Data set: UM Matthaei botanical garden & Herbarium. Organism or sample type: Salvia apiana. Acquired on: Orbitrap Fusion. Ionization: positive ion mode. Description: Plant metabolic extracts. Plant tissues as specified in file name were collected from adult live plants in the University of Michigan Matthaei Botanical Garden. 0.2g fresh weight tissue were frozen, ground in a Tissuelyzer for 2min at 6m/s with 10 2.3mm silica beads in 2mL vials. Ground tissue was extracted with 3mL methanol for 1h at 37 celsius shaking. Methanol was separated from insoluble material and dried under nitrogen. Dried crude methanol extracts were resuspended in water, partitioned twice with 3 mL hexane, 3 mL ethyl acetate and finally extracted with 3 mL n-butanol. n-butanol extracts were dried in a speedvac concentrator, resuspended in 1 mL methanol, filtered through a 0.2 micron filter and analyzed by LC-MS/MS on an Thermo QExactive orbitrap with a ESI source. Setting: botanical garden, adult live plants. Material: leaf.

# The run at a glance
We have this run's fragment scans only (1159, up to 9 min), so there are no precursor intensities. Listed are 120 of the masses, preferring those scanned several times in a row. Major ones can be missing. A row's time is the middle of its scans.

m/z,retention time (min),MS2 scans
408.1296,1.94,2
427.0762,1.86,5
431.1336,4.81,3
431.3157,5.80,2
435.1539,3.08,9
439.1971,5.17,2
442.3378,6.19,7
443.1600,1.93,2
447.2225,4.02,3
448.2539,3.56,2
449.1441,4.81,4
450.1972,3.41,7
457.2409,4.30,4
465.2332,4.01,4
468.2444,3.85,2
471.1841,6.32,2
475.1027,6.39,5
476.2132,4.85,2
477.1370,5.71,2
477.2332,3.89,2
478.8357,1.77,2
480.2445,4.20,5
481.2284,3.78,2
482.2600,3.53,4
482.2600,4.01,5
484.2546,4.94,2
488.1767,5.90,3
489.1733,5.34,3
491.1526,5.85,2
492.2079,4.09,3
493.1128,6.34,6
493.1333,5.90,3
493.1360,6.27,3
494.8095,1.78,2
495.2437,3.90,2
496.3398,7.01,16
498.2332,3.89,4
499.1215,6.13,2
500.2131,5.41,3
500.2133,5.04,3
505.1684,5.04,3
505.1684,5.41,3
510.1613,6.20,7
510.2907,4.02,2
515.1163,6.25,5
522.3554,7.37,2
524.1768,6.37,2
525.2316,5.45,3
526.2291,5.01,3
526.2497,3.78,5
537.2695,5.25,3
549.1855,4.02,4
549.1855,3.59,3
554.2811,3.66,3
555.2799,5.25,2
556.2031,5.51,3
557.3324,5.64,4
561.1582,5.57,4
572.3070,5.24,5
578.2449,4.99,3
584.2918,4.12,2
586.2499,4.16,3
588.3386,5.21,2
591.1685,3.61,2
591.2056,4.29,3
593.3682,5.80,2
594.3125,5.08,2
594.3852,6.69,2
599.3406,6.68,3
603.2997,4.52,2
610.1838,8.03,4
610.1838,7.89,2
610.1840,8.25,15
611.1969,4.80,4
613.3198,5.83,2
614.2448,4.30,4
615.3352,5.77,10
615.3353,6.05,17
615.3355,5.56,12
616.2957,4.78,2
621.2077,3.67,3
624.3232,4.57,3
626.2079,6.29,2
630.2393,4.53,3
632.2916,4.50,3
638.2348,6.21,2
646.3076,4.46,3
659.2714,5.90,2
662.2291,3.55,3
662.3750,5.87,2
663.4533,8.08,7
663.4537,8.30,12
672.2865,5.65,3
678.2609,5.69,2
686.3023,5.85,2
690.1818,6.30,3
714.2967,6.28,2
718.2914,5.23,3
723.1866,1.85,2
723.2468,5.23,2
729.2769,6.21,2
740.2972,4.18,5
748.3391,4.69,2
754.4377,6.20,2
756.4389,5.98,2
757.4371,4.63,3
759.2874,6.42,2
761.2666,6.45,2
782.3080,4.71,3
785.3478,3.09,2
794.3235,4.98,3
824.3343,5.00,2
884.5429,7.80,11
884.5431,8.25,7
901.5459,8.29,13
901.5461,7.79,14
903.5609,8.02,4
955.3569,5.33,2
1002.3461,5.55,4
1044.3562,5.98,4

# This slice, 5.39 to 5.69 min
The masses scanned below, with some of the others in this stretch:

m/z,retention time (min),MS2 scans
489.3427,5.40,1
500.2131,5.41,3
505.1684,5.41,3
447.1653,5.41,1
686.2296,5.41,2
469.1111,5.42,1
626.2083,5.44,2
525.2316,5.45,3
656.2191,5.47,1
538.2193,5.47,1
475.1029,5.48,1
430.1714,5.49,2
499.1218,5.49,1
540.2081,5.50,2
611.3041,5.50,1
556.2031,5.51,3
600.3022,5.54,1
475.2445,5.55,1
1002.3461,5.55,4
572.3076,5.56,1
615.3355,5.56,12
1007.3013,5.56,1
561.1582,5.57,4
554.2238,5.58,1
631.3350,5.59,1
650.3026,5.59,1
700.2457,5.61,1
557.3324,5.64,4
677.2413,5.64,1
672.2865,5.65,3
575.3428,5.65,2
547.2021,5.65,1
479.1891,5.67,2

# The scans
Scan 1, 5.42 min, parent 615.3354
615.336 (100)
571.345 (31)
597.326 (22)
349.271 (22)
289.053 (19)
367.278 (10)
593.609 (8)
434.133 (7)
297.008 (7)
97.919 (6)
Likely formula C29H52O12 ([M+Na]+, ion C29H52NaO12+).
Peak assignments:
  289.053: C9H14NaO9+
  349.271: C20H38NaO3+
  571.345: C28H52NaO10+ (CO2 lost)
  597.326: C29H50NaO11+ (H2O lost)
  615.336: precursor

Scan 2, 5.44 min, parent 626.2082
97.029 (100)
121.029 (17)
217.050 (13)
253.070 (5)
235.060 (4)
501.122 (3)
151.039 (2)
Likely formula C28H32O15 ([M+NH4]+, ion C28H36NO15+).
Peak assignments:
  97.029: C5H5O2+
  121.029: C7H5O2+
  217.050: C12H9O4+
  235.060: C12H11O5+
  253.070: C12H13O6+
Possible structures for C28H32O15 [M+NH4]+ (probability):
  O=C(O)CC(=O)OCC1OC(OCc2ccccc2)C(OC2OCC(O)(COC(=O)c3ccc(O)cc3)C2O)C(O)C1O (in silico) (0.15)
  something else (0.85)

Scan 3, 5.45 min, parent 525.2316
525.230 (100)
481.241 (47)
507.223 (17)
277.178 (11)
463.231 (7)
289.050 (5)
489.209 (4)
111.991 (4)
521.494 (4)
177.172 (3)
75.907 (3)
Likely formula C24H38O11 ([M+Na]+, ion C24H38NaO11+).
Peak assignments:
  277.178: C15H26NaO3+
  463.231: C23H36NaO8+ (CH2O3 lost)
  481.241: C23H38NaO9+ (CO2 lost)
  507.223: C24H36NaO10+ (H2O lost)
  525.230: precursor

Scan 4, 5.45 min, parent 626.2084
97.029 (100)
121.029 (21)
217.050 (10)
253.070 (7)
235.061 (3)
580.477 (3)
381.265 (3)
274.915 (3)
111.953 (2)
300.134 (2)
Likely formula C28H32O15 ([M+NH4]+, ion C28H36NO15+).
Peak assignments:
  97.029: C5H5O2+
  121.029: C7H5O2+
  217.050: C12H9O4+
  253.070: C12H13O6+
Possible structures for C28H32O15 [M+NH4]+ (probability):
  O=C(O)CC(=O)OCC1OC(OCc2ccccc2)C(OC2OCC(O)(COC(=O)c3ccc(O)cc3)C2O)C(O)C1O (in silico) (0.15)
  something else (0.85)

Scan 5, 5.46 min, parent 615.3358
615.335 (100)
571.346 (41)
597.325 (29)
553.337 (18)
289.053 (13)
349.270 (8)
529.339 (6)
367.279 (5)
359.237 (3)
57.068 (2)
Likely formula C29H52O12 ([M+Na]+, ion C29H52NaO12+).
Peak assignments:
  289.053: C9H14NaO9+
  349.270: C20H38NaO3+
  529.339: C28H49O9+ (CH3NaO3 lost)
  553.337: C28H50NaO9+ (CH2O3 lost)
  571.346: C28H52NaO10+ (CO2 lost)
  597.325: C29H50NaO11+ (H2O lost)
  615.335: precursor

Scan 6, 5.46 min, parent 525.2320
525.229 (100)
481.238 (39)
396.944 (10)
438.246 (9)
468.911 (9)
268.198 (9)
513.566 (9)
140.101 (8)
Composition C24H38NaO11+; not identified further. A better scan would help confirm this.

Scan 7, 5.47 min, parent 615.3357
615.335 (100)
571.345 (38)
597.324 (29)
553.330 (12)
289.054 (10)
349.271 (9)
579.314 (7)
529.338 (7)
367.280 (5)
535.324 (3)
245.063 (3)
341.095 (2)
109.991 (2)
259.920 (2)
Likely formula C29H52O12 ([M+Na]+, ion C29H52NaO12+).
Peak assignments:
  245.063: C8H14NaO7+
  349.271: C20H38NaO3+
  367.280: C20H40NaO4+
  535.324: C28H48NaO8+ (CH4O4 lost)
  571.345: C28H52NaO10+ (CO2 lost)
  597.324: C29H50NaO11+ (H2O lost)
  615.335: precursor

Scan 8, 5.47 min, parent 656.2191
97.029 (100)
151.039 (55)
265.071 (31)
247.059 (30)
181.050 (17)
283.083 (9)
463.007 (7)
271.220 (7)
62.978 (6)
Likely formula C29H34O16 ([M+NH4]+, ion C29H38NO16+). Class: Tannins.
Peak assignments:
  97.029: C5H5O2+
  151.039: C8H7O3+
  181.050: C9H9O4+
  247.059: C13H11O5+
  265.071: C13H13O6+
  283.083: C13H15O7+

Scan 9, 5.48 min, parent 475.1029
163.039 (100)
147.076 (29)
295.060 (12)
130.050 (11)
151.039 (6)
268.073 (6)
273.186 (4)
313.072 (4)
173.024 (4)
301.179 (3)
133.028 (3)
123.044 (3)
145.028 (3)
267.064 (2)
Ion formula probably C26H19O9+.
Peak assignments:
  151.039: C8H7O3+
  163.039: C9H7O3+
  295.060: C17H11O5+

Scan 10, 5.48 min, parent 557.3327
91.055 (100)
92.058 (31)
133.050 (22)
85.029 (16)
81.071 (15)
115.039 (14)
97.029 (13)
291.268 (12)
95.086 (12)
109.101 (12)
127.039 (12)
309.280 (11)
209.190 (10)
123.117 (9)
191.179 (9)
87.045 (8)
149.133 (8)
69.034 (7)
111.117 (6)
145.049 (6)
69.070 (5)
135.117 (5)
Composition C29H49O10+; not identified further. A better scan would help confirm this.
Peak assignments:
  69.034: C4H5O+
  69.070: C5H9+
  81.071: C6H9+
  85.029: C4H5O2+
  87.045: C4H7O2+
  91.055: C7H7+
  95.086: C7H11+
  97.029: C5H5O2+
  109.101: C8H13+
  111.117: C8H15+
  115.039: C5H7O3+
  123.117: C9H15+
  127.039: C6H7O3+
  133.050: C5H9O4+
  135.117: C10H15+
  145.049: C6H9O4+
  149.133: C11H17+
  191.179: C14H23+
  209.190: C14H25O+
  291.268: C20H35O+
  309.280: C20H37O2+

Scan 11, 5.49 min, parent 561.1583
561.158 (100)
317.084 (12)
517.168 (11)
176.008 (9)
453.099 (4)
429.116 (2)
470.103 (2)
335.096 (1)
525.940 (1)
Likely formula C25H30O13 ([M+Na]+, ion C25H30NaO13+).
Peak assignments:
  176.008: C7H5NaO4+•
  317.084: C11H18NaO9+
  429.116: C20H22NaO9+
  453.099: C18H22NaO12+
  470.103: C18H23NaO13+•
  517.168: C24H30NaO11+ (CO2 lost)
  561.158: precursor
Possible structures for C25H30O13 [M+Na]+ (probability):
  O=C(OCc1ccccc1)c1c(O)cccc1OC1OC(COC2OCC(O)(CO)C2O)C(O)C(O)C1O (0.06)
  O=C(OCc1ccccc1)c1c(O)cccc1OC1OC(CO)C(O)C(O)C1OC1OCC(O)(CO)C1O (0.04)
  something else (0.90)

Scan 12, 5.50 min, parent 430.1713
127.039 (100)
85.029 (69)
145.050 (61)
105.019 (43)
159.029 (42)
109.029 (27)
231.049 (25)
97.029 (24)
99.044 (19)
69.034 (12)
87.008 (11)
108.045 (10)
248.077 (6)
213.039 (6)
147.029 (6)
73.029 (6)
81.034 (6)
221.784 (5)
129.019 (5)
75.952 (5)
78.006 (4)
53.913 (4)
Likely formula C19H24O10 ([M+NH4]+, ion C19H28NO10+).
Peak assignments:
  69.034: C4H5O+
  73.029: C3H5O2+
  81.034: C5H5O+
  85.029: C4H5O2+
  87.008: C3H3O3+
  97.029: C5H5O2+
  99.044: C5H7O2+
  105.019: C3H5O4+
  109.029: C6H5O2+
  127.039: C6H7O3+
  129.019: C5H5O4+
  145.050: C6H9O4+
  147.029: C5H7O5+
  159.029: C6H7O5+
  213.039: C9H9O6+
  231.049: C9H11O7+
  248.077: C9H14NO7+
Possible structures for C19H24O10 [M+NH4]+ (probability):
  C=CCc1ccc(OC2OC(COC(=O)CC(=O)O)C(O)C(O)C2O)c(OC)c1 (0.26)
  something else (0.74)

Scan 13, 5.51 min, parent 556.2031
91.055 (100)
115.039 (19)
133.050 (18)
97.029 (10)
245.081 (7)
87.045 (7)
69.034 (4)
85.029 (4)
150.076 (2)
Elutes with scan 11, and the two masses fit one molecule, C25H30O13, as [M+Na]+ there and [M+NH4]+ here. That would make the ion C25H34NO13+.
Peak assignments:
  69.034: C4H5O+
  87.045: C4H7O2+
  91.055: C7H7+
  97.029: C5H5O2+
  115.039: C5H7O3+
  133.050: C5H9O4+
  245.081: C14H13O4+
Possible structures for C25H30O13 [M+NH4]+ (probability):
  O=C(OCc1ccccc1)c1cc(O)ccc1OC1OC(COC2OCC(O)C(O)C2O)C(O)C(O)C1O (in silico) (0.08)
  O=C(OCc1ccccc1)c1c(O)cccc1OC1OC(COC2OCC(O)C(O)C2O)C(O)C(O)C1O (in silico) (0.05)
  O=C(OCc1ccccc1)c1ccc(OC2OC(COC3OCC(O)C(O)C3O)C(O)C(O)C2O)cc1O (0.04)
  something else (0.83)

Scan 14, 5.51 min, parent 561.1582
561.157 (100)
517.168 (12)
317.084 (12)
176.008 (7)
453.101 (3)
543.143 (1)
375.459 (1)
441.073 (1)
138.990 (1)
Likely formula C25H30O13 ([M+Na]+, ion C25H30NaO13+).
Peak assignments:
  176.008: C7H5NaO4+•
  317.084: C11H18NaO9+
  517.168: C24H30NaO11+ (CO2 lost)
  561.157: precursor
Possible structures for C25H30O13 [M+Na]+ (probability):
  O=C(OCc1ccccc1)c1c(O)cccc1OC1OC(COC2OCC(O)(CO)C2O)C(O)C(O)C1O (0.06)
  O=C(OCc1ccccc1)c1c(O)cccc1OC1OC(CO)C(O)C(O)C1OC1OCC(O)(CO)C1O (0.04)
  something else (0.90)

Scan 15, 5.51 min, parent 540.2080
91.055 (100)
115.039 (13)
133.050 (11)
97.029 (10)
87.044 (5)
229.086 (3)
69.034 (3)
Likely formula C25H30O12 ([M+NH4]+, ion C25H34NO12+).
Peak assignments:
  87.044: C4H7O2+
  91.055: C7H7+
  97.029: C5H5O2+
  115.039: C5H7O3+
  133.050: C5H9O4+

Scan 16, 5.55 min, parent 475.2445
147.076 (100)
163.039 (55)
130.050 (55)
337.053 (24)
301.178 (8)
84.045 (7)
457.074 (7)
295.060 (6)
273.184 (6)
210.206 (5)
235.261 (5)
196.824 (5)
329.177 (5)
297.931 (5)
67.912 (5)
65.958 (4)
Ion formula probably C25H35N2O7+.
Peak assignments:
  84.045: C4H6NO+
  130.050: C5H8NO3+
  147.076: C5H11N2O3+
  163.039: C9H7O3+
  273.184: C18H25O2+
  329.177: C20H25O4+

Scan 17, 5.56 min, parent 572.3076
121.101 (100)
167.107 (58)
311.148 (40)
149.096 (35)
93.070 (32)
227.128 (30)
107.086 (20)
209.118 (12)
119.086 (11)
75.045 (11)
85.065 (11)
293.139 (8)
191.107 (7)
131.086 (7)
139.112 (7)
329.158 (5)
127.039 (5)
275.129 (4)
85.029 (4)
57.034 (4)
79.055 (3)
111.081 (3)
Likely formula C28H42O11 ([M+NH4]+, ion C28H46NO11+).
Peak assignments:
  75.045: C3H7O2+
  85.029: C4H5O2+
  85.065: C5H9O+
  93.070: C7H9+
  107.086: C8H11+
  119.086: C9H11+
  121.101: C9H13+
  127.039: C6H7O3+
  131.086: C10H11+
  139.112: C9H15O+
  149.096: C10H13O+
  167.107: C10H15O2+
  191.107: C12H15O2+
  209.118: C12H17O3+
  227.128: C12H19O4+
  275.129: C16H19O4+
  293.139: C16H21O5+
  311.148: C16H23O6+

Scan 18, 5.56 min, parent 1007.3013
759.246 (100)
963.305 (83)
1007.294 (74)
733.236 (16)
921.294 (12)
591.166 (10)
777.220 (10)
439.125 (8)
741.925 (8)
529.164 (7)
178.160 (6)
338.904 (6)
Ion formula probably C44H56NaO25+. Another ion of the same compound would help confirm this.
Peak assignments:
  439.125: C20H23O11+
  591.166: C26H32NaO14+
  1007.294: precursor

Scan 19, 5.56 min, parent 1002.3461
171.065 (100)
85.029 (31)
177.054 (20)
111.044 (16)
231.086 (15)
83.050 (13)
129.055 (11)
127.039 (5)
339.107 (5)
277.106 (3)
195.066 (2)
Ion formula probably C44H60NO25+.
Peak assignments:
  83.050: C5H7O+
  85.029: C4H5O2+
  111.044: C6H7O2+
  127.039: C6H7O3+
  129.055: C6H9O3+
  171.065: C8H11O4+
  177.054: C10H9O3+
  231.086: C10H15O6+
  339.107: C16H19O8+

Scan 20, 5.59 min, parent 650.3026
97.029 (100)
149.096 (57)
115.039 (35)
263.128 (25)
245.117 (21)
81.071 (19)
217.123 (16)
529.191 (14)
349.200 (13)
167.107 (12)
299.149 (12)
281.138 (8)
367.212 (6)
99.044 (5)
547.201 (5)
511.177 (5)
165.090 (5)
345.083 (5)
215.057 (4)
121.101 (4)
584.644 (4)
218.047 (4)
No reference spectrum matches. Candidate ion formulas, none certain: C29H48NO15+ 0.79. The first would be C29H44O15 as [M+NH4]+. Assuming C29H48NO15+: assigned ions: 547.201 C24H35O14+, 367.212 C20H31O6+, 349.200 C20H29O5+, 345.083 C14H17O10+, 299.149 C15H23O6+, 281.138 C15H21O5+, 263.128 C15H19O4+, 245.117 C15H17O3+, 217.123 C14H17O2+, 167.107 C10H15O2+, 165.090 C10H13O2+, 149.096 C10H13O+, 115.039 C5H7O3+, 99.044 C5H7O2+, 97.029 C5H5O2+, 81.071 C6H9+.

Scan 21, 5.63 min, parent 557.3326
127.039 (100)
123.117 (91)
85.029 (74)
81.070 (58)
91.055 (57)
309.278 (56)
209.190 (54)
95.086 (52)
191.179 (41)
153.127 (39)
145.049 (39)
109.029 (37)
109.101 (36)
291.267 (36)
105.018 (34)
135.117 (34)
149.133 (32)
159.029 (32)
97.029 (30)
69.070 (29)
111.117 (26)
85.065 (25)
Composition C29H49O10+; not identified further. Class: Prenol lipids.
Peak assignments:
  69.070: C5H9+
  81.070: C6H9+
  85.029: C4H5O2+
  85.065: C5H9O+
  91.055: C7H7+
  95.086: C7H11+
  97.029: C5H5O2+
  105.018: C3H5O4+
  109.029: C6H5O2+
  109.101: C8H13+
  111.117: C8H15+
  123.117: C9H15+
  127.039: C6H7O3+
  135.117: C10H15+
  145.049: C6H9O4+
  149.133: C11H17+
  153.127: C10H17O+
  159.029: C6H7O5+
  191.179: C14H23+
  209.190: C14H25O+
  291.267: C20H35O+
  309.278: C20H37O2+

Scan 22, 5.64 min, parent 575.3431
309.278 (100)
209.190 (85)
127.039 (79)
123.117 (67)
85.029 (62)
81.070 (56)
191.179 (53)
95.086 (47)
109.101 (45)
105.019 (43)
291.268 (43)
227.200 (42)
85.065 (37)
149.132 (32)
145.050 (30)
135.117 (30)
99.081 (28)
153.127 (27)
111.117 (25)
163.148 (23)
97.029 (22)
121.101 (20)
Composition C29H51O11+; not identified further. Class: Prenol lipids.
Peak assignments:
  81.070: C6H9+
  85.029: C4H5O2+
  85.065: C5H9O+
  95.086: C7H11+
  97.029: C5H5O2+
  99.081: C6H11O+
  105.019: C3H5O4+
  109.101: C8H13+
  111.117: C8H15+
  121.101: C9H13+
  123.117: C9H15+
  127.039: C6H7O3+
  135.117: C10H15+
  145.050: C6H9O4+
  149.132: C11H17+
  153.127: C10H17O+
  163.148: C12H19+
  191.179: C14H23+
  209.190: C14H25O+
  227.200: C14H27O2+
  291.268: C20H35O+
  309.278: C20H37O2+

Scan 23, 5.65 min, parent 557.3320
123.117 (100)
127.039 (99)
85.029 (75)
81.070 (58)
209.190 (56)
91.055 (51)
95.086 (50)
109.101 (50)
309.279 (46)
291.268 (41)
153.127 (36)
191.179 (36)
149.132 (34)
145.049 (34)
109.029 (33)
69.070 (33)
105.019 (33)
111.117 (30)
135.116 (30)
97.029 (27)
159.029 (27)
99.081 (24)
Composition C29H49O10+; not identified further. Class: Prenol lipids.
Peak assignments:
  69.070: C5H9+
  81.070: C6H9+
  85.029: C4H5O2+
  91.055: C7H7+
  95.086: C7H11+
  97.029: C5H5O2+
  99.081: C6H11O+
  105.019: C3H5O4+
  109.029: C6H5O2+
  109.101: C8H13+
  111.117: C8H15+
  123.117: C9H15+
  127.039: C6H7O3+
  135.116: C10H15+
  145.049: C6H9O4+
  149.132: C11H17+
  153.127: C10H17O+
  159.029: C6H7O5+
  191.179: C14H23+
  209.190: C14H25O+
  291.268: C20H35O+
  309.279: C20H37O2+

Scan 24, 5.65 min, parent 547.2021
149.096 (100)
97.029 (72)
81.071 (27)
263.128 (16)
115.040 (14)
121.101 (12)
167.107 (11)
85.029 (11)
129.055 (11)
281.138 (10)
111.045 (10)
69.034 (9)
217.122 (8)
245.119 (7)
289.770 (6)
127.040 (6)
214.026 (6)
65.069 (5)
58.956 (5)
Best formula C24H34O14 as [M+H]+; not identified further.
Peak assignments:
  69.034: C4H5O+
  81.071: C6H9+
  85.029: C4H5O2+
  97.029: C5H5O2+
  111.045: C6H7O2+
  115.040: C5H7O3+
  121.101: C9H13+
  127.040: C6H7O3+
  129.055: C6H9O3+
  149.096: C10H13O+
  167.107: C10H15O2+
  217.122: C14H17O2+
  263.128: C15H19O4+
  281.138: C15H21O5+

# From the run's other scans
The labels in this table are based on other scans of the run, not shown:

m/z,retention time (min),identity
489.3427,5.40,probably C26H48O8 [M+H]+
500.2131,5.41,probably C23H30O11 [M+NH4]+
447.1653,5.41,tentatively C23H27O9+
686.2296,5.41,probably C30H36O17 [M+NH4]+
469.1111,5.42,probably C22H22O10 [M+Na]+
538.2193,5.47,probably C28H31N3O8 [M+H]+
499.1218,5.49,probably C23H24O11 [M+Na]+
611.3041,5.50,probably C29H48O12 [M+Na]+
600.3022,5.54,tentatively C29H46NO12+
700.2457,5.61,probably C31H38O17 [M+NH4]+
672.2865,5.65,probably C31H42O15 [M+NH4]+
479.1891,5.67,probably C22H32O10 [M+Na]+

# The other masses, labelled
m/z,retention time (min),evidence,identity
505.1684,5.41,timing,probably [M+Na]+ of the molecule that gives 500.2131 (C23H30O11)
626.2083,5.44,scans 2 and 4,probably C28H32O15 [M+NH4]+
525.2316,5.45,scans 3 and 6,probably C24H38O11 [M+Na]+
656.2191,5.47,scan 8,probably C29H34O16 [M+NH4]+
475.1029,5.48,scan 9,tentatively C26H19O9+
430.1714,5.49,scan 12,probably C19H24O10 [M+NH4]+
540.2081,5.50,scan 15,probably C25H30O12 [M+NH4]+
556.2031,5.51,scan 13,probably C25H30O13 [M+NH4]+
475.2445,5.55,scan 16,tentatively C25H35N2O7+
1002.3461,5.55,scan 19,tentatively C44H60NO25+
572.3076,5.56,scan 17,probably C28H42O11 [M+NH4]+
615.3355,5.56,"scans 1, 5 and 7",probably C29H52O12 [M+Na]+
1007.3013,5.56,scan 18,tentatively C44H56NaO25+
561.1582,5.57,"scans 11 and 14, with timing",probably [M+Na]+ of the molecule that gives 556.2031 (C25H30O13)
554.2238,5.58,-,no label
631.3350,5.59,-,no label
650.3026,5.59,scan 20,no label
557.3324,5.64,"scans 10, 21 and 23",probably C29H49O10+
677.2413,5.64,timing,probably [M+Na]+ of the molecule that gives 672.2865 (C31H42O15)
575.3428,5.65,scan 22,C29H51O11+
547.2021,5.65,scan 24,probably C24H34O14 [M+H]+

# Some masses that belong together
- At 5.41 min, 2 masses probably come from one molecule, C23H30O11: 500.2131 [M+NH4]+ and 505.1684 [M+Na]+.
- At 5.51 min, 2 masses probably come from one molecule, C25H30O13: 556.2031 [M+NH4]+ and 561.1582 [M+Na]+.
- At 5.65 min, 2 masses probably come from one molecule, C31H42O15: 672.2865 [M+NH4]+ and 677.2413 [M+Na]+.